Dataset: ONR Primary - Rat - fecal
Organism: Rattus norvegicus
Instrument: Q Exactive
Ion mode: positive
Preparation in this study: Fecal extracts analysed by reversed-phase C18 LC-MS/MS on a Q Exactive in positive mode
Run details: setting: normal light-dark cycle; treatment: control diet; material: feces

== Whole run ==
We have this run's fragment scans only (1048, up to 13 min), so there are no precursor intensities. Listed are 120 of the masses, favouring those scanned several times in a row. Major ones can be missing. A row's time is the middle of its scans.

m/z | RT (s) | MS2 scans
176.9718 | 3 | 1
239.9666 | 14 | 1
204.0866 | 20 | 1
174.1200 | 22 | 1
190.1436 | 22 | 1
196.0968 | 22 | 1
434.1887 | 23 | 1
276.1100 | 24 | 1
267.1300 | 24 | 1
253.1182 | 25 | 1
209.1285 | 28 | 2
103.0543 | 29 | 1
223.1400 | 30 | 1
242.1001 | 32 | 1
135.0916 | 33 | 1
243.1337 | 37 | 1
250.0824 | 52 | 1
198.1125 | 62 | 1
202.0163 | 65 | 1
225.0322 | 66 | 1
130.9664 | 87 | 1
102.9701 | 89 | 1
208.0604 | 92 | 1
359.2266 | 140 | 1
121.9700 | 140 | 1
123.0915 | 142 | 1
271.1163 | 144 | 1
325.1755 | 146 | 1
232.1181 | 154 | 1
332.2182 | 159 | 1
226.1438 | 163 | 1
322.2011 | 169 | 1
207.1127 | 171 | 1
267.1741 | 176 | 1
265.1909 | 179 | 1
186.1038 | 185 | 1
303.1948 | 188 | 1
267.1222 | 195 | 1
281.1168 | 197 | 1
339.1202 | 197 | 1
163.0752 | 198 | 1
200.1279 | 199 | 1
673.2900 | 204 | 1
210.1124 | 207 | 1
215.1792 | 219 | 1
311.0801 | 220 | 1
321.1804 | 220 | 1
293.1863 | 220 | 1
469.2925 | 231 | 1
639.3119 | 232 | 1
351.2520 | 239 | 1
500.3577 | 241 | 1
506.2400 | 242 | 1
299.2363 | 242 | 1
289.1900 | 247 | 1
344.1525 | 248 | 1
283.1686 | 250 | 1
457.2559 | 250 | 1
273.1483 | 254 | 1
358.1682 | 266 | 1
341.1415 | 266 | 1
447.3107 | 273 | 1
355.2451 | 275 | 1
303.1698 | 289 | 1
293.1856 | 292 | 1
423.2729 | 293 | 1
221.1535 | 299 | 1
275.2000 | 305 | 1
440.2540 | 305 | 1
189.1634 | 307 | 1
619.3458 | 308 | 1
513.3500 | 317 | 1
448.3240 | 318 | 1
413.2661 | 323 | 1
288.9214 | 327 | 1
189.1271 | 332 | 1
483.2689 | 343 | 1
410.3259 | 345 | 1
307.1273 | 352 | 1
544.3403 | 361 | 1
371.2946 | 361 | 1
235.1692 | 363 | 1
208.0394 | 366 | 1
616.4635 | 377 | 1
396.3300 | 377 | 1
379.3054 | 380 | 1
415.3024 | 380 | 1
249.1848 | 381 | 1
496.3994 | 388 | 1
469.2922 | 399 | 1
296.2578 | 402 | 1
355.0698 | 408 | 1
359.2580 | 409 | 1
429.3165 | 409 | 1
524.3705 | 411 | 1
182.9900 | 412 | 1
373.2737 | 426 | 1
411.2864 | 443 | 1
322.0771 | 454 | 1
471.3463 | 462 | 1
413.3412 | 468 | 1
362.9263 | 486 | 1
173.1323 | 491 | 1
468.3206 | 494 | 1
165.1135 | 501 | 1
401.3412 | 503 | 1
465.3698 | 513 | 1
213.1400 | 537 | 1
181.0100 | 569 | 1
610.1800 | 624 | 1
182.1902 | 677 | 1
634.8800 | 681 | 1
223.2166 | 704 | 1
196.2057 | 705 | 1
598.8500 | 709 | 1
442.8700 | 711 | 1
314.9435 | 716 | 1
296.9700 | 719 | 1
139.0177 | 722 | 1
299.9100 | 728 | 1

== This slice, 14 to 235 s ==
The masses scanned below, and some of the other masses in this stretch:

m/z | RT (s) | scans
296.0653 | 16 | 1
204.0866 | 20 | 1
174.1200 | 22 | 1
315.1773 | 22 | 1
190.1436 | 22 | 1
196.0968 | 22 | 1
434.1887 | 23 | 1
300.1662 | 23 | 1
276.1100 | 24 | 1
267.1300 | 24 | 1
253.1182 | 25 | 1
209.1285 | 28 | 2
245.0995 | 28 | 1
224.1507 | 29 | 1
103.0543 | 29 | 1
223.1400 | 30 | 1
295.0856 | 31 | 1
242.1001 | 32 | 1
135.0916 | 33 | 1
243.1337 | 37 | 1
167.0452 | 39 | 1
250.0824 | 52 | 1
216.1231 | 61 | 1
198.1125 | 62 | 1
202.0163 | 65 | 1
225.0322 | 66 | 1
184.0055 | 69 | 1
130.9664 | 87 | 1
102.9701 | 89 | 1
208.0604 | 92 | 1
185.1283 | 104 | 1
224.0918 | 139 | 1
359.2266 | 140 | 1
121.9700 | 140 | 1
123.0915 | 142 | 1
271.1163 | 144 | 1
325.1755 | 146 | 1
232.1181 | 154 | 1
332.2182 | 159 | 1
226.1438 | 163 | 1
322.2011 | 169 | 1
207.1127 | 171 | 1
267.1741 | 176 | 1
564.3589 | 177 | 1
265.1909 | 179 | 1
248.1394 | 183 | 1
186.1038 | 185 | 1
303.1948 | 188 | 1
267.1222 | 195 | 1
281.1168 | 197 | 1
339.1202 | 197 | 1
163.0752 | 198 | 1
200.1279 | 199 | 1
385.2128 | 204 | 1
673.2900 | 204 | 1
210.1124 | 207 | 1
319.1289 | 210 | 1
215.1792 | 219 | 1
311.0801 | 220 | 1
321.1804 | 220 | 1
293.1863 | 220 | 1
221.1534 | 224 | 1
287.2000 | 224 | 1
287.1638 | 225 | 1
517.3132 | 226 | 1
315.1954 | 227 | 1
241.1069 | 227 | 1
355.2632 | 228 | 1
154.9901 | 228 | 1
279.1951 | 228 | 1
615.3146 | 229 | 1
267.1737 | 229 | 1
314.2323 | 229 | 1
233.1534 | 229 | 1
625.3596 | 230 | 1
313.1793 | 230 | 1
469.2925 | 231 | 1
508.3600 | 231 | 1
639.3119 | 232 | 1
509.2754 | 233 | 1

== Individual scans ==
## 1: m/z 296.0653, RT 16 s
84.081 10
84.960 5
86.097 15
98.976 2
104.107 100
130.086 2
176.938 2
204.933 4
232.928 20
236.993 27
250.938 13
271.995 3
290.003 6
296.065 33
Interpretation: Glycero-3-phosphocholine, C[N+](C)(C)CCOP(=O)([O-])OCC(O)CO; C8H20NO6P, [M+K]+. No standard was run. Class: Glycerophospholipids.
Annotated peaks: m/z 84.081 C5H10N+; m/z 86.097 C5H12N+; m/z 104.107 C5H14NO+ choline; m/z 236.993 C5H11KO6P+ (loss of C3H9N); m/z 296.065 C8H20KNO6P+ precursor
Possible structures for C8H20NO6P [M+K]+ (probability): Glycero-3-phosphocholine, C[N+](C)(C)CCOP(=O)([O-])OCC(O)CO (0.91); something else (0.09)

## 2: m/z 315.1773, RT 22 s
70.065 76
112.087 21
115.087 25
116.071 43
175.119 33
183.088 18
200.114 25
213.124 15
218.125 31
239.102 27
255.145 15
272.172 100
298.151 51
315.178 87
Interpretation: Ion C12H23N6O4+, likely [M+H]+ of C12H22N6O4; structure open. Class: Polypeptides.
Annotated peaks: m/z 70.065 C4H8N+; m/z 112.087 C5H10N3+; m/z 115.087 C5H11N2O+; m/z 116.071 C5H10NO2+; m/z 175.119 C6H15N4O2+; m/z 183.088 C7H11N4O2+; m/z 200.114 C7H14N5O2+; m/z 213.124 C10H17N2O3+; m/z 218.125 C7H16N5O3+ (loss of C5H7NO); m/z 255.145 C11H19N4O3+ (loss of CH4N2O); m/z 272.172 C11H22N5O3+ (loss of HNCO); m/z 298.151 C12H20N5O4+ (loss of NH3); m/z 315.178 C12H23N6O4+ precursor

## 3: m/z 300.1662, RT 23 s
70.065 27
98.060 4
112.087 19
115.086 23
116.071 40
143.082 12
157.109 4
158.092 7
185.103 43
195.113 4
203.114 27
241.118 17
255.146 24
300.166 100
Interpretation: Ion C12H22N5O4+, likely [M+H]+ of C12H21N5O4; structure open.
Annotated peaks: m/z 70.065 C4H8N+; m/z 98.060 C5H8NO+; m/z 112.087 C5H10N3+; m/z 115.086 C5H11N2O+; m/z 116.071 C5H10NO2+; m/z 143.082 C6H11N2O2+; m/z 157.109 C6H13N4O+; m/z 158.092 C6H12N3O2+; m/z 185.103 C7H13N4O2+; m/z 195.113 C10H15N2O2+; m/z 203.114 C7H15N4O3+ (loss of C5H7NO); m/z 241.118 C11H17N2O4+ (loss of CH5N3); m/z 255.146 C11H19N4O3+ (loss of CH3NO); m/z 300.166 C12H22N5O4+ precursor
Possible structures for C12H21N5O4 [M+H]+ (probability): N=C(N)NCCCC(NC=O)C(=O)N1CCCC1C(=O)O (in silico) (0.15); something else (0.85)

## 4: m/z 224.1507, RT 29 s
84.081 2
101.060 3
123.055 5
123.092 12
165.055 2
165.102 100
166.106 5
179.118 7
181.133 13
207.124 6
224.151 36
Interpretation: Composition C10H18N5O+; not identified further.
Annotated peaks: m/z 123.055 C6H7N2O+; m/z 123.092 C7H11N2+; m/z 165.102 C9H13N2O+ (loss of CH5N3); m/z 207.124 C10H15N4O+ (loss of NH3); m/z 224.151 C10H18N5O+ precursor

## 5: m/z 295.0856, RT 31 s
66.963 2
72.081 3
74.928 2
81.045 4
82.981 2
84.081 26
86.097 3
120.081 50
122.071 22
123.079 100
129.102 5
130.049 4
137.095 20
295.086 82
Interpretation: Ion C12H15N4O3S+, likely [M+H]+ of C12H14N4O3S; structure open.
Annotated peaks: m/z 84.081 C5H10N+; m/z 120.081 C8H10N+; m/z 122.071 C6H8N3+; m/z 123.079 C6H9N3+•; m/z 137.095 C7H11N3+•; m/z 295.086 C12H15N4O3S+ precursor
Possible structures for C12H14N4O3S [M+H]+ (probability): Cc1ncc(Cn2c(C)c(CC(=O)O)sc2=O)c(N)n1 (in silico) (0.13); something else (0.87)

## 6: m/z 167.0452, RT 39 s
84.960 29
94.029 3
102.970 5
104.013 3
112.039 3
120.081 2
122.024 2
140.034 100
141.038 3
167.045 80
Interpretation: Ion C7H7N2O3+, likely [M+H]+ of C7H6N2O3; structure open. Class: Pyridines and derivatives.
Annotated peaks: m/z 140.034 C6H6NO3+ (loss of HCN); m/z 167.045 C7H7N2O3+ precursor
Possible structures for C7H6N2O3 [M+H]+ (probability): 6-carbamoylpyridine-2-carboxylic acid, NC(=O)c1cccc(C(=O)O)n1 (0.12); 2-carbamoylpyridine-4-carboxylic acid, NC(=O)c1cc(C(=O)O)ccn1 (0.08); something else (0.80)

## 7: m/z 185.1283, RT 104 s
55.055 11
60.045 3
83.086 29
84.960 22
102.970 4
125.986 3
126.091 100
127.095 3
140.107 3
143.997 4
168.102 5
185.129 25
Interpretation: Composition C9H17N2O2+; not identified further.
Annotated peaks: m/z 55.055 C4H7+; m/z 83.086 C6H11+; m/z 126.091 C7H12NO+ (loss of C2H5NO); m/z 168.102 C9H14NO2+ (loss of NH3); m/z 185.129 C9H17N2O2+ precursor

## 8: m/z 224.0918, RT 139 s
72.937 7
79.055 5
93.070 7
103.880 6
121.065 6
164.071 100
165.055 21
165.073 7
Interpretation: Composition C11H14NO4+; not identified further.
Annotated peaks: m/z 79.055 C6H7+; m/z 93.070 C7H9+; m/z 121.065 C8H9O+; m/z 164.071 C9H10NO2+ (loss of C2H4O2); m/z 165.055 C9H9O3+ (loss of C2H5NO)

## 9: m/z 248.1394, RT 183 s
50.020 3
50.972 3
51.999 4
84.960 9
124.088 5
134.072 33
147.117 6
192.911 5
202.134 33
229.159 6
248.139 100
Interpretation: Ion C13H18N3O2+, likely [M+H]+ of C13H17N3O2; structure open. Class: Carboxylic acids and derivatives.
Annotated peaks: m/z 124.088 C6H10N3+; m/z 134.072 C7H8N3+; m/z 147.117 C11H15+; m/z 202.134 C12H16N3+ (loss of CH2O2); m/z 248.139 C13H18N3O2+ precursor
Possible structures for C13H17N3O2 [M+H]+ (probability): 2-(1H-benzimidazol-2-ylamino)-3-methylpentanoic acid, CCC(C)C(Nc1nc2ccccc2[nH]1)C(=O)O (0.21); 2-(1H-benzimidazol-2-ylamino)-4-methylpentanoic acid, CC(C)CC(Nc1nc2ccccc2[nH]1)C(=O)O (0.07); something else (0.72)

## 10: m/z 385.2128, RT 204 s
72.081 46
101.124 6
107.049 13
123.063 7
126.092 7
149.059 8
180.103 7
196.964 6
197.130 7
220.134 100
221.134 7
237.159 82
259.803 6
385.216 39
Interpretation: Composition C22H29N2O4+; not identified further.
Annotated peaks: m/z 72.081 C4H10N+; m/z 107.049 C7H7O+; m/z 126.092 C7H12NO+; m/z 149.059 C9H9O2+; m/z 220.134 C13H18NO2+; m/z 221.134 C17H17+; m/z 237.159 C13H21N2O2+; m/z 385.216 C22H29N2O4+ precursor

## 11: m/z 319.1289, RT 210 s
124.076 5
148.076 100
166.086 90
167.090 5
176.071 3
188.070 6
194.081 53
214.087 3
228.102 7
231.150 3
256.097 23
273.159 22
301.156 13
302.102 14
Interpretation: Best ion formula, uncertain: C16H19N2O5+.
Annotated peaks: m/z 124.076 C7H10NO+; m/z 148.076 C9H10NO+; m/z 166.086 C9H12NO2+; m/z 188.070 C11H10NO2+; m/z 194.081 C10H12NO3+; m/z 228.102 C14H14NO2+ (loss of C2H5NO3); m/z 256.097 C15H14NO3+ (loss of CH5NO2); m/z 302.102 C16H16NO5+ (loss of NH3)

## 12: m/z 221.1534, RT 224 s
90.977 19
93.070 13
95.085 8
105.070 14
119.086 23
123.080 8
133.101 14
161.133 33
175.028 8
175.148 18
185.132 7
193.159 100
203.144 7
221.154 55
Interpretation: Composition C14H21O2+; not identified further.
Annotated peaks: m/z 93.070 C7H9+; m/z 95.085 C7H11+; m/z 105.070 C8H9+; m/z 119.086 C9H11+; m/z 123.080 C8H11O+ (loss of C6H10O); m/z 133.101 C10H13+ (loss of C4H8O2); m/z 161.133 C12H17+ (loss of C2H4O2); m/z 175.148 C13H19+ (loss of CH2O2); m/z 185.132 C14H17+ (loss of 2 H2O); m/z 193.159 C13H21O+ (loss of CO); m/z 203.144 C14H19O+ (loss of H2O); m/z 221.154 C14H21O2+ precursor

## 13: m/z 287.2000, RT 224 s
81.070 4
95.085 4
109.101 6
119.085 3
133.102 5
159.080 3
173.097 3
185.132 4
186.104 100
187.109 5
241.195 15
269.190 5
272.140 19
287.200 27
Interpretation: Composition C19H27O2+; not identified further.
Annotated peaks: m/z 95.085 C7H11+; m/z 109.101 C8H13+; m/z 133.102 C10H13+; m/z 185.132 C14H17+; m/z 186.104 C13H14O+•; m/z 241.195 C18H25+ (loss of CH2O2); m/z 269.190 C19H25O+ (loss of H2O); m/z 287.200 C19H27O2+ precursor

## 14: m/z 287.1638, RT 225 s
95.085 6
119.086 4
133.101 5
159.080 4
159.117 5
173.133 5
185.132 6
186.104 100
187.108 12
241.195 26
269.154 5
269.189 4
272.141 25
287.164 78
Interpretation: Best ion formula, uncertain: C18H23O3+.
Annotated peaks: m/z 95.085 C7H11+; m/z 133.101 C10H13+; m/z 159.117 C12H15+; m/z 173.133 C13H17+; m/z 185.132 C14H17+; m/z 186.104 C13H14O+•; m/z 269.154 C18H21O2+ (loss of H2O); m/z 272.141 C17H20O3+•; m/z 287.164 C18H23O3+ precursor

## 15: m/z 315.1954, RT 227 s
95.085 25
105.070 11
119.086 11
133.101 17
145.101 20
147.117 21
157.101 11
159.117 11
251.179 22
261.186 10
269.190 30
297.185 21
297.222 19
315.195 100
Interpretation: Composition C20H27O3+; not identified further.
Annotated peaks: m/z 95.085 C7H11+; m/z 105.070 C8H9+; m/z 119.086 C9H11+; m/z 133.101 C10H13+; m/z 145.101 C11H13+; m/z 147.117 C11H15+; m/z 157.101 C12H13+; m/z 159.117 C12H15+; m/z 251.179 C19H23+ (loss of CH2O2 + H2O); m/z 261.186 C17H25O2+ (loss of C3H2O); m/z 269.190 C19H25O+ (loss of CH2O2); m/z 297.185 C20H25O2+ (loss of H2O); m/z 315.195 C20H27O3+ precursor
Possible structures (probability): CC(C)(O)c1ccc2c(c1)C(O)CC1C(C)(C(=O)O)CCCC21C as [M+H-H2O]+ (0.08); CC(C)c1ccc2c(c1)C(=O)CC1C(C)(C(=O)O)CCCC21C as [M+H]+ (0.05); CC(C)c1ccc2c(c1)C(OO)CC1C(C)(C(=O)O)CCCC21C as [M+H-H2O]+ (0.05); something else (0.82)

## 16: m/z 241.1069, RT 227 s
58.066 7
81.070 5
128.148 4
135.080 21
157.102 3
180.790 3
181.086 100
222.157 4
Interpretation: Composition C12H17O5+; not identified further.
Annotated peaks: m/z 81.070 C6H9+; m/z 135.080 C9H11O+; m/z 181.086 C10H13O3+ (loss of C2H4O2)

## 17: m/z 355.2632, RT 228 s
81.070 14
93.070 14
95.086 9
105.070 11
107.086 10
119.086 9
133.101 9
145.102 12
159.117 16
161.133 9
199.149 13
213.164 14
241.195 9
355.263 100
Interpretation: Composition C24H35O2+; not identified further. Class: Steroids and steroid derivatives.
Annotated peaks: m/z 81.070 C6H9+; m/z 93.070 C7H9+; m/z 95.086 C7H11+; m/z 105.070 C8H9+; m/z 107.086 C8H11+; m/z 119.086 C9H11+; m/z 133.101 C10H13+; m/z 145.102 C11H13+; m/z 159.117 C12H15+; m/z 161.133 C12H17+; m/z 199.149 C15H19+; m/z 213.164 C16H21+; m/z 241.195 C18H25+; m/z 355.263 C24H35O2+ precursor

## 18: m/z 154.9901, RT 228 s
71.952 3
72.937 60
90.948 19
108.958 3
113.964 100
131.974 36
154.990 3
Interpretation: Reads as inorganic or metal-containing ion.

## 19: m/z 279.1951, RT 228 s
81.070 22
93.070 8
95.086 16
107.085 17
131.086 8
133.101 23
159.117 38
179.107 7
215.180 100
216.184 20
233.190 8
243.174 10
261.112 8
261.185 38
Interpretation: Composition C17H27O3+; not identified further.
Annotated peaks: m/z 81.070 C6H9+; m/z 93.070 C7H9+; m/z 95.086 C7H11+; m/z 107.085 C8H11+; m/z 131.086 C10H11+; m/z 133.101 C10H13+; m/z 159.117 C12H15+; m/z 179.107 C11H15O2+; m/z 215.180 C16H23+ (loss of CH2O2 + H2O); m/z 233.190 C16H25O+ (loss of CH2O2); m/z 243.174 C17H23O+ (loss of 2 H2O); m/z 261.185 C17H25O2+ (loss of H2O)

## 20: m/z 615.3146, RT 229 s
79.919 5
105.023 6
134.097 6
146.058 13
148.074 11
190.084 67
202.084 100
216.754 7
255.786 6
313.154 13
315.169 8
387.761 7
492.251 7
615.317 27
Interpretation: [M+Na]+ of C33H44N4O6; best candidate, uncertain: Urobilinogen, CCC1=C(C)C(Cc2[nH]c(Cc3[nH]c(CC4NC(=O)C(C)=C4CC)c(C)c3CCC(=O)O)c(CCC(=O)O)c2C)NC1=O. Class: Tetrapyrroles and derivatives.
Annotated peaks: m/z 134.097 C9H12N+; m/z 146.058 C7H9NNaO+; m/z 148.074 C7H11NNaO+; m/z 190.084 C9H13NNaO2+; m/z 202.084 C10H13NNaO2+; m/z 313.154 C18H21N2O3+; m/z 315.169 C16H24N2NaO3+; m/z 615.317 C33H44N4NaO6+ precursor
Possible structures for C33H44N4O6 [M+Na]+ (probability): Urobilinogen, CCC1=C(C)C(Cc2[nH]c(Cc3[nH]c(CC4NC(=O)C(C)=C4CC)c(C)c3CCC(=O)O)c(CCC(=O)O)c2C)NC1=O (0.65); CCC1=C(C)C(Cc2[nH]c(Cc3[nH]c(CC4NC(=O)C(CC)=C4C)c(C)c3CCC(=O)O)c(CCC(=O)O)c2C)NC1=O (0.08); something else (0.27)

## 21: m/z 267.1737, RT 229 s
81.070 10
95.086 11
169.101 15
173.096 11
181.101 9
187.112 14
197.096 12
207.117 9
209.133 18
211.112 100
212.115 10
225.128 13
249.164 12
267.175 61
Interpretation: Composition C19H23O+; not identified further.
Annotated peaks: m/z 81.070 C6H9+; m/z 95.086 C7H11+; m/z 169.101 C13H13+ (loss of C6H10O); m/z 173.096 C12H13O+ (loss of C7H10); m/z 181.101 C14H13+ (loss of C5H10O); m/z 187.112 C13H15O+ (loss of C6H8); m/z 197.096 C14H13O+ (loss of C5H10); m/z 207.117 C16H15+ (loss of C3H8O); m/z 209.133 C16H17+ (loss of C3H6O); m/z 211.112 C15H15O+ (loss of C4H8); m/z 225.128 C16H17O+ (loss of C3H6); m/z 249.164 C19H21+ (loss of H2O); m/z 267.175 C19H23O+ precursor

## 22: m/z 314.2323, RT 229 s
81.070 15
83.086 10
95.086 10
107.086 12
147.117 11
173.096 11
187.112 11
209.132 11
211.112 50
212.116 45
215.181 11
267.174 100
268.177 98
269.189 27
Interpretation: Composition C17H32NO4+; not identified further. A better scan would help confirm this. Some main peaks are unassigned, so the spectrum may be mixed.

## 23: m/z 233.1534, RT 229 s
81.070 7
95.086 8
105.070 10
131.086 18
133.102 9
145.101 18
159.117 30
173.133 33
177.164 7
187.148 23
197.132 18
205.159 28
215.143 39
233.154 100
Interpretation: Composition C15H21O2+; not identified further. Class: Prenol lipids.
Annotated peaks: m/z 81.070 C6H9+; m/z 95.086 C7H11+; m/z 105.070 C8H9+; m/z 131.086 C10H11+; m/z 133.102 C10H13+; m/z 145.101 C11H13+ (loss of C4H8O2); m/z 159.117 C12H15+ (loss of C3H6O2); m/z 173.133 C13H17+ (loss of C2H4O2); m/z 177.164 C13H21+ (loss of C2O2); m/z 187.148 C14H19+ (loss of CH2O2); m/z 197.132 C15H17+ (loss of 2 H2O); m/z 205.159 C14H21O+ (loss of CO); m/z 215.143 C15H19O+ (loss of H2O); m/z 233.154 C15H21O2+ precursor

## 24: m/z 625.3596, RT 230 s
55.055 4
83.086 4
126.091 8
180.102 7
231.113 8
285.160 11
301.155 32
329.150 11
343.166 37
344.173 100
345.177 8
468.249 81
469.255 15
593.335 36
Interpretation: Ion C34H49N4O7+, likely [M+H]+ of C34H48N4O7; structure open. Class: Tetrapyrroles and derivatives.
Annotated peaks: m/z 83.086 C6H11+; m/z 126.091 C7H12NO+; m/z 180.102 C10H14NO2+; m/z 231.113 C13H15N2O2+; m/z 285.160 C17H21N2O2+; m/z 301.155 C17H21N2O3+; m/z 329.150 C18H21N2O4+; m/z 343.166 C19H23N2O4+; m/z 344.173 C19H24N2O4+•; m/z 468.249 C26H34N3O5+; m/z 593.335 C33H45N4O6+ (loss of CH4O)

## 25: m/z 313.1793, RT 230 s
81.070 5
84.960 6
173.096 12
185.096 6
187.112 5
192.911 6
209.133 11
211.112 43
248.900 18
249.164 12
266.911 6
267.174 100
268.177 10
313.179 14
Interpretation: Composition C20H25O3+; not identified further.
Annotated peaks: m/z 81.070 C6H9+; m/z 173.096 C12H13O+; m/z 185.096 C13H13O+; m/z 187.112 C13H15O+; m/z 209.133 C16H17+; m/z 211.112 C15H15O+; m/z 249.164 C19H21+ (loss of CH2O2 + H2O); m/z 267.174 C19H23O+ (loss of CH2O2); m/z 313.179 C20H25O3+ precursor

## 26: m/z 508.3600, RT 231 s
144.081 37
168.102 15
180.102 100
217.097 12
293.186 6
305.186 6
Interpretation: Best ion formula, uncertain: C27H51NNaO6+. Another ion of the same compound would help confirm this.
Annotated peaks: m/z 144.081 C10H10N+; m/z 168.102 C9H14NO2+; m/z 180.102 C10H14NO2+

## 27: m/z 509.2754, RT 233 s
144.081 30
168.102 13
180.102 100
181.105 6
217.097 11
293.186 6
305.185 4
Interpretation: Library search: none. Formula candidates: C28H37N4O5+, score 0.33. Fragments with one fitting formula: 144.081 C10H10N+.

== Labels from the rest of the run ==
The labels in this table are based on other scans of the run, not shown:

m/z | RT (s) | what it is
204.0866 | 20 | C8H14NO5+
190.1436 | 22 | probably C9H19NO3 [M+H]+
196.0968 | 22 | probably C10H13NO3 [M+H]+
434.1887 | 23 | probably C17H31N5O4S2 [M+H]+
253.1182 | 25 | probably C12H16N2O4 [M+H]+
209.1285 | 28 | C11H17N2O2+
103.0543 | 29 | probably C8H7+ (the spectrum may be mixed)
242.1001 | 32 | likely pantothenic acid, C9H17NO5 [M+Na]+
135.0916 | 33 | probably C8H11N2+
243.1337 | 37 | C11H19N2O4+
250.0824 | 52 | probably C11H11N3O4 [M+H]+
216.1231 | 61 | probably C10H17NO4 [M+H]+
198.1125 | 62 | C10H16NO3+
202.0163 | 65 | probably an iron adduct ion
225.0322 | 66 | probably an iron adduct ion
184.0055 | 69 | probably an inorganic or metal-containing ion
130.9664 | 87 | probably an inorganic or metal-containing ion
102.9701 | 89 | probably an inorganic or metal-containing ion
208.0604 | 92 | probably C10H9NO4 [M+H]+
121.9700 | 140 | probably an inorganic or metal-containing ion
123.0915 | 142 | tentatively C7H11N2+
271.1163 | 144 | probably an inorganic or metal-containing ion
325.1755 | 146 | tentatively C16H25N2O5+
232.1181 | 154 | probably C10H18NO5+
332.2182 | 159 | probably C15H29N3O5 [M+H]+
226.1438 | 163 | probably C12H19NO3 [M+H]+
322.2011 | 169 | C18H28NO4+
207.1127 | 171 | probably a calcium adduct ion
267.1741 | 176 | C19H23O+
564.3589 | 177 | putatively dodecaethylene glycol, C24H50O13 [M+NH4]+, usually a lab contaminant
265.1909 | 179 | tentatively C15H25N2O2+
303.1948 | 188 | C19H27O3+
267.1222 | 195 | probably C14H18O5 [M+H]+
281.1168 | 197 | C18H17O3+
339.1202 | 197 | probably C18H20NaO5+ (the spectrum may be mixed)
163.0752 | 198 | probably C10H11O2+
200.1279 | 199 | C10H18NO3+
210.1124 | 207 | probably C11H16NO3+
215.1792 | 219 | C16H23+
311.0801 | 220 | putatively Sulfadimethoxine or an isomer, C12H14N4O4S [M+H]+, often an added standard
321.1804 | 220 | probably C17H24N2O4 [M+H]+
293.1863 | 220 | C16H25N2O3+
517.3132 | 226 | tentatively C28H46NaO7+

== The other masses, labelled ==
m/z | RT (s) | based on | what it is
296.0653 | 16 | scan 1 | Glycero-3-phosphocholine, C8H20NO6P [M+K]+
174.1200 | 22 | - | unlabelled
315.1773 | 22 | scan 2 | probably C12H22N6O4 [M+H]+
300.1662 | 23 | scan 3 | probably C12H21N5O4 [M+H]+
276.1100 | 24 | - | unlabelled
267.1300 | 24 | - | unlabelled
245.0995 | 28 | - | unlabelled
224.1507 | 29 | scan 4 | C10H18N5O+
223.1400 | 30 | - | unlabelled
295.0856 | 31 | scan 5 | probably C12H14N4O3S [M+H]+
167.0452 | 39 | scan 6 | probably C7H6N2O3 [M+H]+
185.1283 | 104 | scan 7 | C9H17N2O2+
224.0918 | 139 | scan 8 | C11H14NO4+
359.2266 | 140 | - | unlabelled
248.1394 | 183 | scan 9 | probably C13H17N3O2 [M+H]+
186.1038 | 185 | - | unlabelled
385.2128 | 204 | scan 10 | C22H29N2O4+
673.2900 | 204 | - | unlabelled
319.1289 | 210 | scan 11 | tentatively C16H19N2O5+
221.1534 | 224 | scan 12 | C14H21O2+
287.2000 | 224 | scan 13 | C19H27O2+
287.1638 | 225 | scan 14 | tentatively C18H23O3+
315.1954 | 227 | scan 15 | C20H27O3+
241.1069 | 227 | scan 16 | C12H17O5+
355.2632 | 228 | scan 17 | C24H35O2+
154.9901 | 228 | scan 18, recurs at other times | probably an inorganic or metal-containing ion (perhaps background, or a peak's tail)
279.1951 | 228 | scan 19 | C17H27O3+
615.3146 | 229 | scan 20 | tentatively Urobilinogen, C33H44N4O6 [M+Na]+
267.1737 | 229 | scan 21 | C19H23O+
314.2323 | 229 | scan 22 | probably C17H32NO4+ (the spectrum may be mixed)
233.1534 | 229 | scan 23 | C15H21O2+
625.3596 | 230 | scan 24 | probably C34H48N4O7 [M+H]+
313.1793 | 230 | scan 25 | C20H25O3+
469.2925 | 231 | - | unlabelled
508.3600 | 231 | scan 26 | tentatively C27H51NNaO6+
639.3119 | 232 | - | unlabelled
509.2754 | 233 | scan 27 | unlabelled